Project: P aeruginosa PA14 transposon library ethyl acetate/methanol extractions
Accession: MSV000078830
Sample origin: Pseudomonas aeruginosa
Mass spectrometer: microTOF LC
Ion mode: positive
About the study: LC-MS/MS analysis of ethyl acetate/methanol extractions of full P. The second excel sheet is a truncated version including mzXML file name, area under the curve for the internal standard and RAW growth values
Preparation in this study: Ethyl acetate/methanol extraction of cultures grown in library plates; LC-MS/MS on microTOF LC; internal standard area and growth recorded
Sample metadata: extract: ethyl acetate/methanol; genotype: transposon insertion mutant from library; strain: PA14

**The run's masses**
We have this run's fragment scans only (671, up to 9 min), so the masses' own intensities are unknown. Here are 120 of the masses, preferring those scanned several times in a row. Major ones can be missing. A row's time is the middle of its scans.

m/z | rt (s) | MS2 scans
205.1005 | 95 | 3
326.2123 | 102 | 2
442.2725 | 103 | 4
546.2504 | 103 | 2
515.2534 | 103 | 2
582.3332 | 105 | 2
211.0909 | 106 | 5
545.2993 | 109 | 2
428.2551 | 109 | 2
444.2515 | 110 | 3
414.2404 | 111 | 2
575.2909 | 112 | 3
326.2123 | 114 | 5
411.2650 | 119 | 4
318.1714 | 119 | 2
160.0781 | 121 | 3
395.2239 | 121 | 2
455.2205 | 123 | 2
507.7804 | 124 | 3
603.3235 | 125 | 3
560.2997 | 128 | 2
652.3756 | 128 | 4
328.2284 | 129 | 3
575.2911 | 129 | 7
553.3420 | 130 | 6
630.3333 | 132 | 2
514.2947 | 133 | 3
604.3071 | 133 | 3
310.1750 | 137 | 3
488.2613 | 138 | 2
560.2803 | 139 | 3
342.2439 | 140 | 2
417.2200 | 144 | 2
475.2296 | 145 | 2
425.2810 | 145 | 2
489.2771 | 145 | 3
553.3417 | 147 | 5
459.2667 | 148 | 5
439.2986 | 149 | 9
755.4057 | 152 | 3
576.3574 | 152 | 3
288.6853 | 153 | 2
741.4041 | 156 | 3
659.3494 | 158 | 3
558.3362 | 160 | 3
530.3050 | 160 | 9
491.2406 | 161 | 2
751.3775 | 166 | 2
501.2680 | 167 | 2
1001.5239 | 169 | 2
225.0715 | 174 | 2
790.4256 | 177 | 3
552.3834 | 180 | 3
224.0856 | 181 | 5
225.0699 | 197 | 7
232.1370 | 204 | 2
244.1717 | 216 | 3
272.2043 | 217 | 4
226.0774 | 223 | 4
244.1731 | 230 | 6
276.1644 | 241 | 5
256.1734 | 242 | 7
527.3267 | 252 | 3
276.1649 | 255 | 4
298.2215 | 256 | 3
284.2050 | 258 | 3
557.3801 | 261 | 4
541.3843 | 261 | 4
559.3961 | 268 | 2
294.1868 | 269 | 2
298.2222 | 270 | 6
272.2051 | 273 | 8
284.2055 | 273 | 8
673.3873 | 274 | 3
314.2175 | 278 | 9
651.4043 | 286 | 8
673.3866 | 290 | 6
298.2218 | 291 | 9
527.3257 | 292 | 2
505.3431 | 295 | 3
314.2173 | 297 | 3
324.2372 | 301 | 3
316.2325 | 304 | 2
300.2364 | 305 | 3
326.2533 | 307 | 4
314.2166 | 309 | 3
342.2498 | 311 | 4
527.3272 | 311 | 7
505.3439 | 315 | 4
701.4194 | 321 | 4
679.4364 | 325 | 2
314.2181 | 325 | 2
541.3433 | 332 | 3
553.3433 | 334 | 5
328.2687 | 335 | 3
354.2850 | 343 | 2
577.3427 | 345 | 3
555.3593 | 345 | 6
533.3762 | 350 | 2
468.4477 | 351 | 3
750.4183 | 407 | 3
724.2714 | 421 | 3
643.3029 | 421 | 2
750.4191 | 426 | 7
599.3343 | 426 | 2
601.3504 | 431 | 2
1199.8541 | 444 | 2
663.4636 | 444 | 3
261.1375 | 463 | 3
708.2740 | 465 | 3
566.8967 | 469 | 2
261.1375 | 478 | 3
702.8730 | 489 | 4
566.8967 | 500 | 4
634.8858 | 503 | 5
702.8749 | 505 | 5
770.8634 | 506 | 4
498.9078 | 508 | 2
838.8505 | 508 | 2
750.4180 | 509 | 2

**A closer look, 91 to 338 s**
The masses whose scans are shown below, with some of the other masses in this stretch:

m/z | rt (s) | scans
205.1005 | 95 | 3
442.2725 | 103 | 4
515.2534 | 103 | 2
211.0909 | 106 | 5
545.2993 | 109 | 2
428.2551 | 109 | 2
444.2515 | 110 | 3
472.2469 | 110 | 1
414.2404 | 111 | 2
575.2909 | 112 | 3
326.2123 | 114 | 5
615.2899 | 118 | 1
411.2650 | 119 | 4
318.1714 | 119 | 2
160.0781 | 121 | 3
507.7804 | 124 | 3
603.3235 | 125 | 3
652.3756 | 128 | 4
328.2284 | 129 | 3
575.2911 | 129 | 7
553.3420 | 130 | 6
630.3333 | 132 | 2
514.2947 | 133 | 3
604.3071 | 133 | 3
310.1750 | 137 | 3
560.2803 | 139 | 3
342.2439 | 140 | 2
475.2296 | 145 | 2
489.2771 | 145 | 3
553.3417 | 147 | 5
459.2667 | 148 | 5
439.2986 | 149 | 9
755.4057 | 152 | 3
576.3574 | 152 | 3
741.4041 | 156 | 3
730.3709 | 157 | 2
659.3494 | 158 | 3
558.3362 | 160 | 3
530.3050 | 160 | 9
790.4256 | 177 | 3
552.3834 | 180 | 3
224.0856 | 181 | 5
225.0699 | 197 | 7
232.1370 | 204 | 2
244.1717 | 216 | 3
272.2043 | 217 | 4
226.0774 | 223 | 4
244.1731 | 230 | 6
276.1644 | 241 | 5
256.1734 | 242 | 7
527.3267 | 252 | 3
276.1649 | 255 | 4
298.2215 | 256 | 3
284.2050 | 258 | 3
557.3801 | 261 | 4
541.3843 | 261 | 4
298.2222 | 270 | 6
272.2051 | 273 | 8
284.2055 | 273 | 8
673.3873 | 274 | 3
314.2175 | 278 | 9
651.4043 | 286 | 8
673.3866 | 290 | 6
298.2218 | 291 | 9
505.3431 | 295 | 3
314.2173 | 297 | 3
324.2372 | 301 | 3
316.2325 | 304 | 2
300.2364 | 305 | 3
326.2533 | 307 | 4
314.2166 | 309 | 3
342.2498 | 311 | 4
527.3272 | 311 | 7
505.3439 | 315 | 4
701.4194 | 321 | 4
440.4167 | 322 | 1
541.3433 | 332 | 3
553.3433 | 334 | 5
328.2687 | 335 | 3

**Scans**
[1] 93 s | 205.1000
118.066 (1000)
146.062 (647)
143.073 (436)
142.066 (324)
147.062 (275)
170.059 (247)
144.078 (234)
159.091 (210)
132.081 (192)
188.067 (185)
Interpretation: Likely Tryptophan, NC(Cc1c[nH]c2ccccc12)C(=O)O (C11H12N2O2, [M+H]+). Estimated probability 0.71. Class: Indoles and derivatives.
Assigned peaks:
  m/z 170.059 C11H8NO+ loss of H2O + NH3
  m/z 159.091 C10H11N2+ tryptophan immonium
  m/z 146.062 C9H8NO+ loss of C2H5NO
  m/z 142.066 C10H8N+ loss of CH5NO2
  m/z 132.081 C9H10N+ loss of C2H3NO2
  m/z 118.066 C8H8N+ loss of C3H5NO2
Chance of each structure for C11H12N2O2 [M+H]+:
  Tryptophan, NC(Cc1c[nH]c2ccccc12)C(=O)O: 0.71
  other: 0.29

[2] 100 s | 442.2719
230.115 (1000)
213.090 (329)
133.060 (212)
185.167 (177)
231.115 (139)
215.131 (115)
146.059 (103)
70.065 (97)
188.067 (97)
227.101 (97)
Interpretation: Best ion formula, uncertain: C20H36N5O6+. This scan alone may not settle the call. Estimated probability 0.60.
Assigned peaks:
  m/z 230.115 C9H16N3O4+
  m/z 227.101 C10H15N2O4+
  m/z 213.090 C14H13O2+
  m/z 188.067 C6H10N3O4+
  m/z 185.167 C10H21N2O+
  m/z 133.060 C4H9N2O3+
  m/z 70.065 C4H8N+

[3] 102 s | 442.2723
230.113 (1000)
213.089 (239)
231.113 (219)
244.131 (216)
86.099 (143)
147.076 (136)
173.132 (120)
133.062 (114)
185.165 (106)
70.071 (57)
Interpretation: C20H36N5O6+; most likely C20H35N5O6 as [M+H]+. No structure assigned. Estimated probability 0.81.
Assigned peaks:
  m/z 244.131 C10H18N3O4+
  m/z 231.113 C13H15N2O2+
  m/z 230.113 C9H16N3O4+
  m/z 185.165 C10H21N2O+
  m/z 173.132 C13H17+
  m/z 147.076 C5H11N2O3+
  m/z 133.062 C4H9N2O3+
Chance of each structure for C20H35N5O6 [M+H]+:
  CCC(C)C(N)C(=O)NC(C(=O)N1CCCC1C(=O)NC(CC(N)=O)C(=O)O)C(C)C (in silico): 0.06
  CC(C)CC(N)C(=O)NC(C(=O)N1CCCC1C(=O)NC(CC(N)=O)C(=O)O)C(C)C (in silico): 0.04
  other: 0.90

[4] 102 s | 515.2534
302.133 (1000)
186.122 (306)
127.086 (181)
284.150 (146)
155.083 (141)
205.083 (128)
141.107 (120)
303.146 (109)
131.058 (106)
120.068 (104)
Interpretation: C21H35N6O9+; most likely C21H34N6O9 as [M+H]+. No structure assigned. This scan alone may not settle the call. Estimated probability 0.71.
Assigned peaks:
  m/z 284.150 C14H22NO5+
  m/z 155.083 C7H11N2O2+
  m/z 127.086 C6H11N2O+
Chance of each structure for C21H34N6O9 [M+H]+:
  CC(C)C(NC(=O)C(N)CC(N)=O)C(=O)N1CCCC1C(=O)NCC(=O)NC(CCC(=O)O)C(=O)O (in silico): 0.15
  other: 0.85

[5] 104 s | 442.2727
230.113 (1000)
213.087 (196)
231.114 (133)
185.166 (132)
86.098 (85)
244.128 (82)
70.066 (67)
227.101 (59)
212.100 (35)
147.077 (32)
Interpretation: C20H36N5O6+; most likely C20H35N5O6 as [M+H]+. No structure assigned. Estimated probability 0.94.
Assigned peaks:
  m/z 230.113 C9H16N3O4+
  m/z 213.087 C9H13N2O4+
  m/z 185.166 C10H21N2O+
  m/z 86.098 C5H12N+
  m/z 70.066 C4H8N+
Chance of each structure for C20H35N5O6 [M+H]+:
  CCC(C)C(N)C(=O)NC(C(=O)N1CCCC1C(=O)NC(CC(N)=O)C(=O)O)C(C)C (in silico): 0.08
  CC(C)CC(N)C(=O)NC(C(=O)N1CCCC1C(=O)NC(CC(N)=O)C(=O)O)C(C)C (in silico): 0.04
  other: 0.88

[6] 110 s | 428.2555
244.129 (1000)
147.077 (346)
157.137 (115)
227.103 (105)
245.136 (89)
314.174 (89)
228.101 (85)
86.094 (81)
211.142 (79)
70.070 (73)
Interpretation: C19H34N5O6+; most likely C19H33N5O6 as [M+H]+. No structure assigned. This scan alone may not settle the call. Estimated probability 0.81.
Assigned peaks:
  m/z 245.136 C12H21O5+
  m/z 244.129 C10H18N3O4+
  m/z 228.101 C14H14NO2+
  m/z 227.103 C10H15N2O4+
  m/z 147.077 C5H11N2O3+
Chance of each structure for C19H33N5O6 [M+H]+:
  CCC(C)C(NC(=O)C(C)N)C(=O)N1CCCC1C(=O)NC(CCC(N)=O)C(=O)O (in silico): 0.11
  CC(C)CC(NC(=O)C(C)N)C(=O)N1CCCC1C(=O)NC(CCC(N)=O)C(=O)O (in silico): 0.07
  other: 0.82

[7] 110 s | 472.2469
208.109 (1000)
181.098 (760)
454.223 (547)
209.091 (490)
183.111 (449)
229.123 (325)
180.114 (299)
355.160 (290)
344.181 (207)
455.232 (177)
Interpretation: C20H34N5O8+; most likely C20H33N5O8 as [M+H]+. No structure assigned. Estimated probability 0.94.
Assigned peaks:
  m/z 355.160 C15H23N4O6+
  m/z 229.123 C15H17O2+
  m/z 209.091 C10H13N2O3+
  m/z 208.109 C10H14N3O2+
  m/z 181.098 C9H13N2O2+
  m/z 180.114 C9H14N3O+
Chance of each structure for C20H33N5O8 [M+H]+:
  CC(C)C(NC(=O)C(CCC(=O)O)NC(=O)C1CCCN1C(=O)C(N)CCC(N)=O)C(=O)O (in silico): 0.17
  other: 0.83

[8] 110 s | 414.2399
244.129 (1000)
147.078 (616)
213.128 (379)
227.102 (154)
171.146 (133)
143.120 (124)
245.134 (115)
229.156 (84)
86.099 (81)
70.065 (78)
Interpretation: Best ion formula, uncertain: C18H32N5O6+. This scan alone may not settle the call. Estimated probability 0.54.
Assigned peaks:
  m/z 244.129 C10H18N3O4+
  m/z 229.156 C11H21N2O3+
  m/z 227.102 C10H15N2O4+
  m/z 213.128 C15H17O+
  m/z 70.065 C4H8N+

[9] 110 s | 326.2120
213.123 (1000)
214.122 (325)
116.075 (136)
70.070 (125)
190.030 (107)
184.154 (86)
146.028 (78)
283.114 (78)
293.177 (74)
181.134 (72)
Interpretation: Best ion formula, uncertain: C16H28N3O4+. This scan alone may not settle the call. Estimated probability 0.75.
Assigned peaks:
  m/z 214.122 C14H16NO+
  m/z 213.123 C10H17N2O3+
  m/z 181.134 C10H17N2O+
Chance of each structure for C16H27N3O4 [M+H]+:
  Ile-Pro-Pro, CCC(C)C(N)C(=O)N1CCCC1C(=O)N1CCCC1C(=O)O: 0.22
  Leu-Pro-Pro, CC(C)CC(N)C(=O)N1CCCC1C(=O)N1CCCC1C(=O)O: 0.21
  other: 0.57

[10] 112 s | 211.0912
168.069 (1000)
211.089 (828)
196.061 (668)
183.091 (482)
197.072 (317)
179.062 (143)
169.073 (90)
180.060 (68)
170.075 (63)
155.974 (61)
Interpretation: Best ion formula, uncertain: C10H15N2OS+. This ion alone may not settle the call. Some main peaks are unassigned, so the spectrum may be mixed.

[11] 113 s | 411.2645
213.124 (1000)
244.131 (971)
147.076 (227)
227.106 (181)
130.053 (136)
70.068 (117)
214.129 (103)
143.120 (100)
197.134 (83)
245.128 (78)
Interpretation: C20H35N4O5+; most likely C20H34N4O5 as [M+H]+. No structure assigned. This scan alone may not settle the call. Estimated probability 0.74.
Assigned peaks:
  m/z 244.131 C10H18N3O4+
  m/z 213.124 C10H17N2O3+
  m/z 197.134 C15H17+
  m/z 147.076 C5H11N2O3+
Chance of each structure for C20H34N4O5 [M+H]+:
  CC(C)C(N)C(=O)NC(C(=O)N1CCCC1C(=O)N1CCCC1C(=O)O)C(C)C: 0.35
  CC(C)C(N)C(=O)N1CCCC1C(=O)OC(=O)C1CCCN1C(=O)C(N)C(C)C: 0.05
  other: 0.60

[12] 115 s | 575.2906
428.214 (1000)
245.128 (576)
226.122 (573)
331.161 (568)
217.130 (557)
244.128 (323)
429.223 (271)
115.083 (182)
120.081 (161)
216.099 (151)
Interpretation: Best ion formula, uncertain: C27H39N6O8+. This scan alone may not settle the call. Estimated probability 0.64.
Assigned peaks:
  m/z 245.128 C14H17N2O2+
  m/z 244.128 C10H18N3O4+
  m/z 226.122 C15H16NO+
  m/z 217.130 C8H17N4O3+
  m/z 216.099 C8H14N3O4+
  m/z 120.081 C8H10N+
Chance of each structure for C27H38N6O8 [M+H]+:
  NC(=O)CCC(NC(=O)C1CCCN1C(=O)C1CCCN1C(=O)C(N)Cc1ccccc1)C(=O)NC(CO)C(=O)O: 0.41
  other: 0.59

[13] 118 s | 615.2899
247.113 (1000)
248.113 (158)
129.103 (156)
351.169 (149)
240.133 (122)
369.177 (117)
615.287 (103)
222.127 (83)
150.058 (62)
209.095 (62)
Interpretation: C26H43N6O9S+; most likely C26H42N6O9S as [M+H]+. No structure assigned. Estimated probability 0.96.
Assigned peaks:
  m/z 615.287 C26H43N6O9S+ precursor
  m/z 240.133 C11H18N3O3+
  m/z 150.058 C5H12NO2S+
  m/z 129.103 C6H13N2O+
Chance of each structure for C26H42N6O9S [M+H]+:
  CSCCC(NC(=O)C1CCCN1C(=O)C(CCC(=O)O)NC(=O)C(CCCCN)NC(=O)C1CCC(=O)N1)C(=O)O (in silico): 0.22
  other: 0.78

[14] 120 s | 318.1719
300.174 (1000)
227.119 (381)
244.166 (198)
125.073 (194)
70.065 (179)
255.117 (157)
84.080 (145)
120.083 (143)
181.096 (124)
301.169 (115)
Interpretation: Best ion formula, uncertain: C18H24NO4+. This scan alone may not settle the call. Some main peaks are unassigned, so the spectrum may be mixed.

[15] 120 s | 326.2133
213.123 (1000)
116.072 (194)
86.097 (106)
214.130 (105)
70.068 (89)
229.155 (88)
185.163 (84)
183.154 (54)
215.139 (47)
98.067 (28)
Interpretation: Tentatively Ile-Pro-Pro, CCC(C)C(N)C(=O)N1CCCC1C(=O)N1CCCC1C(=O)O or a related isomer (C16H27N3O4, [M+H]+). Estimated probability 0.51. Class: Polypeptides.
Assigned peaks:
  m/z 229.155 C11H21N2O3+ loss of C5H7NO
  m/z 215.139 C10H19N2O3+
  m/z 213.123 C10H17N2O3+
  m/z 185.163 C10H21N2O+
  m/z 116.072 C5H10NO2+
  m/z 86.097 C5H12N+
Chance of each structure for C16H27N3O4 [M+H]+:
  Ile-Pro-Pro, CCC(C)C(N)C(=O)N1CCCC1C(=O)N1CCCC1C(=O)O: 0.32
  Leu-Pro-Pro, CC(C)CC(N)C(=O)N1CCCC1C(=O)N1CCCC1C(=O)O: 0.26
  other: 0.42

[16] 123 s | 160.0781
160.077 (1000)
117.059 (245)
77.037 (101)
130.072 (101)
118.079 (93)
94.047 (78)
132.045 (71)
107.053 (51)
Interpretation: C10H10NO+; most likely C10H9NO as [M+H]+. No structure assigned. Estimated probability 0.84.
Assigned peaks:
  m/z 160.077 C10H10NO+ precursor
  m/z 132.045 C8H6NO+ loss of C2H4
  m/z 77.037 C6H5+ loss of C4H5NO
Chance of each structure for C10H9NO [M+H]+:
  1-methyl-2-quinolinone, Cn1c(=O)ccc2ccccc21: 0.14
  6-methoxyquinoline, COc1ccc2ncccc2c1: 0.10
  5,6-dihydrocyclohepta[c]pyridin-7-one, O=C1C=Cc2cnccc2CC1: 0.04
  Hydroxymethylquinoline, Cc1cc(O)c2ccccc2n1: 0.03
  other: 0.69

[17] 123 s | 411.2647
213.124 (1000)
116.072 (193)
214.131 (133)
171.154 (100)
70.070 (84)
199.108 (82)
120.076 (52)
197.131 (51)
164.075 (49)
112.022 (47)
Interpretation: Tentatively CC(C)C(N)C(=O)NC(C(=O)N1CCCC1C(=O)N1CCCC1C(=O)O)C(C)C or a related isomer (C20H34N4O5, [M+H]+). Estimated probability 0.58. Class: Polypeptides. This scan alone may not settle the call.
Assigned peaks:
  m/z 213.124 C10H17N2O3+
  m/z 199.108 C9H15N2O3+
  m/z 197.131 C15H17+
  m/z 120.076 C3H10N3O2+
  m/z 116.072 C5H10NO2+
  m/z 112.022 CH6NO5+

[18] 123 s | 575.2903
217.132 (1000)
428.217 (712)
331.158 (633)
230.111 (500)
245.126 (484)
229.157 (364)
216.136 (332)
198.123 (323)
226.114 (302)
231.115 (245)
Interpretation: Tentatively NC(=O)CCC(NC(=O)C1CCCN1C(=O)C1CCCN1C(=O)C(N)Cc1ccccc1)C(=O)NC(CO)C(=O)O or a related isomer (C27H38N6O8, [M+H]+). Estimated probability 0.68. Class: Polypeptides. This scan alone may not settle the call.
Assigned peaks:
  m/z 226.114 C5H16N5O5+
  m/z 198.123 C9H16N3O2+

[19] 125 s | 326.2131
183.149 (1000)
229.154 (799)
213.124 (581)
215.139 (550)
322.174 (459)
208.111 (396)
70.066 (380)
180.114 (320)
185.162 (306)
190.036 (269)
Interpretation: C16H28N3O4+; most likely C16H27N3O4 as [M+H]+. No structure assigned. Estimated probability 0.92.
Assigned peaks:
  m/z 229.154 C11H21N2O3+ loss of C5H7NO
  m/z 215.139 C10H19N2O3+
  m/z 213.124 C10H17N2O3+
  m/z 208.111 C15H14N+
  m/z 183.149 C10H19N2O+
  m/z 70.066 C4H8N+

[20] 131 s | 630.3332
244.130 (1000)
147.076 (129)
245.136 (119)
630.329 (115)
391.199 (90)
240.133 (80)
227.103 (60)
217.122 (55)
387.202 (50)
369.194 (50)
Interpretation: C30H44N7O8+; most likely C30H43N7O8 as [M+H]+. No structure assigned. Estimated probability 0.96. Class: Polypeptides.
Assigned peaks:
  m/z 630.329 C30H44N7O8+ precursor
  m/z 147.076 C5H11N2O3+
Chance of each structure for C30H43N7O8 [M+H]+:
  NCCCCC(NC(=O)C1CCC(=O)N1)C(=O)NC(Cc1ccccc1)C(=O)N1CCCC1C(=O)NC(CCC(N)=O)C(=O)O (in silico): 0.23
  other: 0.77

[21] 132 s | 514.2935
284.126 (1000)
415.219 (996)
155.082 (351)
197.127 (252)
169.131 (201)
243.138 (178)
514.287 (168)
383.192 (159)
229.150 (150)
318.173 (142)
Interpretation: C23H40N5O8+; most likely C23H39N5O8 as [M+H]+. No structure assigned. Estimated probability 0.92.
Assigned peaks:
  m/z 514.287 C23H40N5O8+ precursor
  m/z 415.219 C18H31N4O7+ loss of C5H9NO
  m/z 284.126 C12H18N3O5+
  m/z 243.138 C16H19O2+
  m/z 197.127 C10H17N2O2+
  m/z 155.082 C7H11N2O2+

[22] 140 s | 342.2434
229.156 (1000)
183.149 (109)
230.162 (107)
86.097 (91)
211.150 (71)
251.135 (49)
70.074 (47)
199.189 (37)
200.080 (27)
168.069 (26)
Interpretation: diprotin A, CCC(C)C(N)C(=O)N1CCCC1C(=O)NC(C(=O)O)C(C)CC or a close isomer (C17H31N3O4, [M+H]+). Estimated probability 0.94. Class: Carboxylic acids and derivatives.
Assigned peaks:
  m/z 211.150 C16H19+
  m/z 183.149 C10H19N2O+
  m/z 86.097 C5H12N+
Chance of each structure for C17H31N3O4 [M+H]+:
  diprotin A, CCC(C)C(N)C(=O)N1CCCC1C(=O)NC(C(=O)O)C(C)CC: 0.19
  Leu-Pro-Ile, CCC(C)C(NC(=O)C1CCCN1C(=O)C(N)CC(C)C)C(=O)O: 0.07
  Ile-Pro-Leu, CCC(C)C(N)C(=O)N1CCCC1C(=O)NC(CC(C)C)C(=O)O: 0.06
  Leu-Pro-Leu, CC(C)CC(N)C(=O)N1CCCC1C(=O)NC(CC(C)C)C(=O)O: 0.05
  other: 0.63

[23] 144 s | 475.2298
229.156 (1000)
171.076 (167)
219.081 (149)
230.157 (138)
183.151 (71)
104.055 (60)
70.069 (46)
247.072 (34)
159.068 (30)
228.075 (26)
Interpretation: The ion is C20H35N4O7S+. Estimated probability 1.00.
Assigned peaks:
  m/z 229.156 C11H21N2O3+
  m/z 183.151 C10H19N2O+
  m/z 171.076 C7H11N2O3+

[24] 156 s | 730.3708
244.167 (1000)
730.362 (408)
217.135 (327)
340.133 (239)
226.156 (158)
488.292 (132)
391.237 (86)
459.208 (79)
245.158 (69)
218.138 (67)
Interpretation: C35H52N7O8S+; most likely C35H51N7O8S as [M+H]+. No structure assigned. Estimated probability 0.97. Class: Polypeptides.
Assigned peaks:
  m/z 730.362 C35H52N7O8S+ precursor
  m/z 226.156 C11H20N3O2+
Chance of each structure for C35H51N7O8S [M+H]+:
  CSCCC(NC(=O)C1CCC(=O)N1)C(=O)N1CCCC1C(=O)NC(Cc1ccccc1)C(=O)N1CCCC1C(=O)NC(CCCCN)C(=O)O (in silico): 0.22
  other: 0.78

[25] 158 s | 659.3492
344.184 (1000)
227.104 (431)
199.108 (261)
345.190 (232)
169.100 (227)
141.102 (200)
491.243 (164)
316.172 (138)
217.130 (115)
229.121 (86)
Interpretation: C32H47N6O9+; most likely C32H46N6O9 as [M+H]+. No structure assigned. Estimated probability 0.96. Class: Carboxylic acids and derivatives.
Assigned peaks:
  m/z 217.130 C8H17N4O3+
  m/z 199.108 C9H15N2O3+
  m/z 169.100 C13H13+
  m/z 141.102 C7H13N2O+
Chance of each structure for C32H46N6O9 [M+H]+:
  CC(N)C(=O)N1CCCC1C(=O)NC(Cc1ccccc1)C(=O)N1CCCC1C(=O)NC(CCC(=O)O)C(=O)NC(C(=O)O)C(C)C (in silico): 0.22
  other: 0.78

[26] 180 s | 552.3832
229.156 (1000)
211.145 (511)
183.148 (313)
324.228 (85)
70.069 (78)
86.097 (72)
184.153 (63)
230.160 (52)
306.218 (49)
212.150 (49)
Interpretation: C28H50N5O6+; most likely C28H49N5O6 as [M+H]+. No structure assigned. Estimated probability 0.96.
Assigned peaks:
  m/z 306.218 C17H28N3O2+
  m/z 211.145 C11H19N2O2+
  m/z 183.148 C10H19N2O+
  m/z 86.097 C5H12N+
Chance of each structure for C28H49N5O6 [M+H]+:
  CC(C)CC(N)C(=O)N1CCCC1C(=O)NC(CC(C)C)C(=O)N1CCCC1C(=O)NC(CC(C)C)C(=O)O: 0.33
  CCC(C)C(N)C(=O)N1CCCC1C(=O)NC(C(=O)N1CCCC1C(=O)NC(C(=O)O)C(C)CC)C(C)CC (in silico): 0.10
  other: 0.57

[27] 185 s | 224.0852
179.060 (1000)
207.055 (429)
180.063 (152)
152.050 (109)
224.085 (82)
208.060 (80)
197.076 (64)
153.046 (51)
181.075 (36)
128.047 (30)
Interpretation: phenazine-1-carboxamide, NC(=O)c1cccc2nc3ccccc3nc12; C13H9N3O, [M+H]+. No standard was run. Estimated probability 0.96. Class: Diazanaphthalenes.
Assigned peaks:
  m/z 207.055 C13H7N2O+ loss of NH3
  m/z 179.060 C12H7N2+ loss of CH3NO
  m/z 152.050 C11H6N+ loss of C2H4N2O
Chance of each structure for C13H9N3O [M+H]+:
  phenazine-1-carboxamide, NC(=O)c1cccc2nc3ccccc3nc12: 0.96
  other: 0.04

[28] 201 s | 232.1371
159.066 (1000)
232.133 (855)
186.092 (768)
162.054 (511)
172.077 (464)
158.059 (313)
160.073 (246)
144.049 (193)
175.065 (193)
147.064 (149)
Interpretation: C14H18NO2+; most likely C14H17NO2 as [M+H]+. No structure assigned. Estimated probability 0.96. Class: Quinolines and derivatives.
Assigned peaks:
  m/z 232.133 C14H18NO2+ precursor
  m/z 186.092 C12H12NO+ loss of C2H6O
  m/z 172.077 C11H10NO+ loss of C3H8O
  m/z 162.054 C9H8NO2+ loss of C5H10
  m/z 158.059 C10H8NO+ loss of C4H10O
Chance of each structure for C14H17NO2 [M+H]+:
  1-hydroxy-2-pentylquinolin-4-one, CCCCCc1cc(=O)c2ccccc2n1O: 0.50
  other: 0.50

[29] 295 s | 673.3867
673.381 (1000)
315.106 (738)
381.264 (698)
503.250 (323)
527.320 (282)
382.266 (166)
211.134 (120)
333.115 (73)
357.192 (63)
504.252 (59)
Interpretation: Tentatively Rha-Rha-C10-C10, CCCCCCCC(CC(=O)O)OC(=O)CC(CCCCCCC)OC1OC(C)C(O)C(O)C1OC1OC(C)C(O)C(O)C1O or a related isomer (C32H58O13, [M+Na]+). Estimated probability 0.66. Class: Fatty Acyls.
Assigned peaks:
  m/z 673.381 C32H58NaO13+ precursor
  m/z 527.320 C26H48NaO9+
  m/z 211.134 C12H19O3+

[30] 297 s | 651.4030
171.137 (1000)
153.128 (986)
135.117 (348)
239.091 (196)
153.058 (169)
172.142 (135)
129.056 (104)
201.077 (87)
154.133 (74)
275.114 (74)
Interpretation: Appears at about the same time as scan 29, and the two masses fit one molecule, C32H58O13, as [M+Na]+ there and [M+H]+ here. The ion is then C32H59O13+.
Assigned peaks:
  m/z 275.114 C12H19O7+
  m/z 239.091 C12H15O5+
  m/z 201.077 C9H13O5+
  m/z 171.137 C10H19O2+
  m/z 153.128 C10H17O+
  m/z 135.117 C10H15+
  m/z 129.056 C6H9O3+

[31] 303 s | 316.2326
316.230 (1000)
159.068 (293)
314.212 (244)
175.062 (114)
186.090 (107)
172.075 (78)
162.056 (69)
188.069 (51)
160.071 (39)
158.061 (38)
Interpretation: C20H30NO2+; most likely C20H29NO2 as [M+H]+. No structure assigned. Estimated probability 0.99. Class: Quinolines and derivatives.
Assigned peaks:
  m/z 316.230 C20H30NO2+ precursor
  m/z 188.069 C11H10NO2+
  m/z 186.090 C12H12NO+
  m/z 172.075 C11H10NO+
  m/z 162.056 C9H8NO2+
  m/z 158.061 C10H8NO+
Chance of each structure for C20H29NO2 [M+H]+:
  1-hydroxy-2-undecylquinolin-4-one, CCCCCCCCCCCc1cc(=O)c2ccccc2n1O: 0.46
  3-hydroxy-2-undecyl-1H-quinolin-4-one, CCCCCCCCCCCc1[nH]c2ccccc2c(=O)c1O: 0.06
  2-decyl-1-hydroxy-3-methylquinolin-4-one, CCCCCCCCCCc1c(C)c(=O)c2ccccc2n1O: 0.04
  other: 0.44

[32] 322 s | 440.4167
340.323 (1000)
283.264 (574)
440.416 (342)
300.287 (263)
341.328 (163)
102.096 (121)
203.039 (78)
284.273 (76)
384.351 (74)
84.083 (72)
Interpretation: C27H54NO3+; most likely C27H53NO3 as [M+H]+. No structure assigned. Estimated probability 0.94.
Assigned peaks:
  m/z 384.351 C23H46NO3+ loss of C4H8
  m/z 340.323 C21H42NO2+
  m/z 300.287 C18H38NO2+
  m/z 283.264 C18H35O2+
Chance of each structure for C27H53NO3 [M+H]+:
  CCCCCCCCCCCCCCCC(=O)OCCN1C(C)(C)CC(O)CC1(C)C (in silico): 0.20
  other: 0.80

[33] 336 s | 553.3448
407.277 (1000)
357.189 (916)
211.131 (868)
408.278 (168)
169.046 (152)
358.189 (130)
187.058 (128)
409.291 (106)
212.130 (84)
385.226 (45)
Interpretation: C28H50NaO9+; most likely C28H50O9 as [M+Na]+. No structure assigned. Estimated probability 0.98. Class: Fatty Acyls.
Assigned peaks:
  m/z 407.277 C22H40NaO5+
  m/z 385.226 C20H33O7+
  m/z 169.046 C6H10NaO4+
Chance of each structure for C28H50O9 [M+Na]+:
  CCCCCCC=CCC(CC(=O)OC(CCCCCCC)CC(=O)O)OC1OC(C)C(O)C(O)C1O: 0.12
  CCCCCCCC=CC(CC(=O)O)OC(=O)CC(CCCCCCC)OC1OC(C)C(O)C(O)C1O (in silico): 0.11
  other: 0.77

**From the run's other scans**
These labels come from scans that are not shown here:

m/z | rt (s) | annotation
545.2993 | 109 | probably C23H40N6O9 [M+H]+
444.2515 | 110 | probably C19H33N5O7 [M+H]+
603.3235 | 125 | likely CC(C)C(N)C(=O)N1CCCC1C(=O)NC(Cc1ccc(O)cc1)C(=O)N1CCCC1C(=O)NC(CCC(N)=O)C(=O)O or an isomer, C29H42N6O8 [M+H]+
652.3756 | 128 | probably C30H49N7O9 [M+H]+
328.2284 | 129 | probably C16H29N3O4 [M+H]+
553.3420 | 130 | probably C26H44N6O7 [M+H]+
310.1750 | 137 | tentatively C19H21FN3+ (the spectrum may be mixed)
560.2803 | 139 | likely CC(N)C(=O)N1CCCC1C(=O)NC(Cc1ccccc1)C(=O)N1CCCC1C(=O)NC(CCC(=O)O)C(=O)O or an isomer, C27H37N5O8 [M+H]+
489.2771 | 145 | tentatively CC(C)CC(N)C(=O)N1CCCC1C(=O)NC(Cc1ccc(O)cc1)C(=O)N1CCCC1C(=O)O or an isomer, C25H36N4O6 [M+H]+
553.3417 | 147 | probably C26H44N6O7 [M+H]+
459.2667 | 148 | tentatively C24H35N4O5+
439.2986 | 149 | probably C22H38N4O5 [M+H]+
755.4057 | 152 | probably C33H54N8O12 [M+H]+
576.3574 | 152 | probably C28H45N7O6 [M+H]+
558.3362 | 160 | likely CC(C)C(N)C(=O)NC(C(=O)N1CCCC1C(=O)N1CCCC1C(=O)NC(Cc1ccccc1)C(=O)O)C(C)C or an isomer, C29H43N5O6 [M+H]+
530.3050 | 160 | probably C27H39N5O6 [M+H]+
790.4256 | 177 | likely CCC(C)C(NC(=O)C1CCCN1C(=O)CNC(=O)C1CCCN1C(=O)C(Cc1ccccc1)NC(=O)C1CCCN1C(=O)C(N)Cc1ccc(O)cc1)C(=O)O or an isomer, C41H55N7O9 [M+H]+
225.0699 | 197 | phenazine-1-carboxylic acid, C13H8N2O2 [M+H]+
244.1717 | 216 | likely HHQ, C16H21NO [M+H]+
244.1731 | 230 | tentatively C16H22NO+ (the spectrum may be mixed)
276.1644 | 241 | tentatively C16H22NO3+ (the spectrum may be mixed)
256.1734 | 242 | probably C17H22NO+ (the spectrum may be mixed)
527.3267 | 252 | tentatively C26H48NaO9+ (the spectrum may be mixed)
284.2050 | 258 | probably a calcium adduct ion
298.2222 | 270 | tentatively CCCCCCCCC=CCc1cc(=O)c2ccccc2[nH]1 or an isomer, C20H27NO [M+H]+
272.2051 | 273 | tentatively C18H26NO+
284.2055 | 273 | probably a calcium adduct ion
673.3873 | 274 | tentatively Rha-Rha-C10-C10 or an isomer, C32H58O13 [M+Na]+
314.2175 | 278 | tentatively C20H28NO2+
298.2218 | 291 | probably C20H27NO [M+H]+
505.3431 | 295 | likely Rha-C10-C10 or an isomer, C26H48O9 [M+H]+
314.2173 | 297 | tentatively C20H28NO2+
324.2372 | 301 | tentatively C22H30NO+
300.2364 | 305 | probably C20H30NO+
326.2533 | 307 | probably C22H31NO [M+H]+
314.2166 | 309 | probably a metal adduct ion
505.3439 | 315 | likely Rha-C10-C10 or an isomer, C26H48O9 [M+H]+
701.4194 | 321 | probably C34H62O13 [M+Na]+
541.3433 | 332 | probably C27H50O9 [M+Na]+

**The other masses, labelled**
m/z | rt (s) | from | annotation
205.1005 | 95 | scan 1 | likely Tryptophan, C11H12N2O2 [M+H]+
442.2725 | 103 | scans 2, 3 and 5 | probably C20H35N5O6 [M+H]+
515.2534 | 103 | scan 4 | probably C21H34N6O9 [M+H]+
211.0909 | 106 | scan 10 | tentatively C10H15N2OS+ (the spectrum may be mixed)
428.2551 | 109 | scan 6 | probably C19H33N5O6 [M+H]+
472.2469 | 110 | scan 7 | probably C20H33N5O8 [M+H]+
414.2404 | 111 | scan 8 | tentatively C18H32N5O6+
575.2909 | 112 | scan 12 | tentatively C27H39N6O8+
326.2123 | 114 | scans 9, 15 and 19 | tentatively Ile-Pro-Pro or an isomer, C16H27N3O4 [M+H]+
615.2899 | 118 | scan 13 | probably C26H42N6O9S [M+H]+
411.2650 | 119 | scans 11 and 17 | tentatively CC(C)C(N)C(=O)NC(C(=O)N1CCCC1C(=O)N1CCCC1C(=O)O)C(C)C or an isomer, C20H34N4O5 [M+H]+
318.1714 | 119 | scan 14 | tentatively C18H24NO4+ (the spectrum may be mixed)
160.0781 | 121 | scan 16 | probably C10H9NO [M+H]+
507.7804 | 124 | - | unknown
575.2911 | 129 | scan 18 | tentatively NC(=O)CCC(NC(=O)C1CCCN1C(=O)C1CCCN1C(=O)C(N)Cc1ccccc1)C(=O)NC(CO)C(=O)O or an isomer, C27H38N6O8 [M+H]+
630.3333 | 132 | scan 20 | probably C30H43N7O8 [M+H]+
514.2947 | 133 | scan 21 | probably C23H39N5O8 [M+H]+
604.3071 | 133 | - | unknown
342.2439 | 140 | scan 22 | diprotin A or an isomer, C17H31N3O4 [M+H]+
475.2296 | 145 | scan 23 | C20H35N4O7S+
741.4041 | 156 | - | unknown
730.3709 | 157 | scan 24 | probably C35H51N7O8S [M+H]+
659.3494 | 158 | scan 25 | probably C32H46N6O9 [M+H]+
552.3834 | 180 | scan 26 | probably C28H49N5O6 [M+H]+
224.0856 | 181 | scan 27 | phenazine-1-carboxamide, C13H9N3O [M+H]+
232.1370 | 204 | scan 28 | probably C14H17NO2 [M+H]+
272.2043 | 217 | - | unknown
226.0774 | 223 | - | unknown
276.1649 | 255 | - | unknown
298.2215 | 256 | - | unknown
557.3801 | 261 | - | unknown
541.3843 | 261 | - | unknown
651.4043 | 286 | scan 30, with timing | probably [M+H]+ of the molecule that gives 673.3866 (tentatively Rha-Rha-C10-C10 or an isomer)
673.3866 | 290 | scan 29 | tentatively Rha-Rha-C10-C10 or an isomer, C32H58O13 [M+Na]+
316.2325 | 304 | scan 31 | probably C20H29NO2 [M+H]+
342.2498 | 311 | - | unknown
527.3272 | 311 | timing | probably [M+Na]+ of the molecule that gives 505.3439 (likely Rha-C10-C10 or an isomer)
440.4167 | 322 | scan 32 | probably C27H53NO3 [M+H]+
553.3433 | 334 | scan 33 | probably C28H50O9 [M+Na]+
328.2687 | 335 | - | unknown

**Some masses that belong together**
- At 290 s, 2 masses probably come from one molecule, tentatively Rha-Rha-C10-C10 or an isomer (C32H58O13): 673.3866 [M+Na]+ and 651.4043 [M+H]+.
- At 315 s, 2 masses probably come from one molecule, likely Rha-C10-C10 or an isomer (C26H48O9): 505.3439 [M+H]+ and 527.3272 [M+Na]+.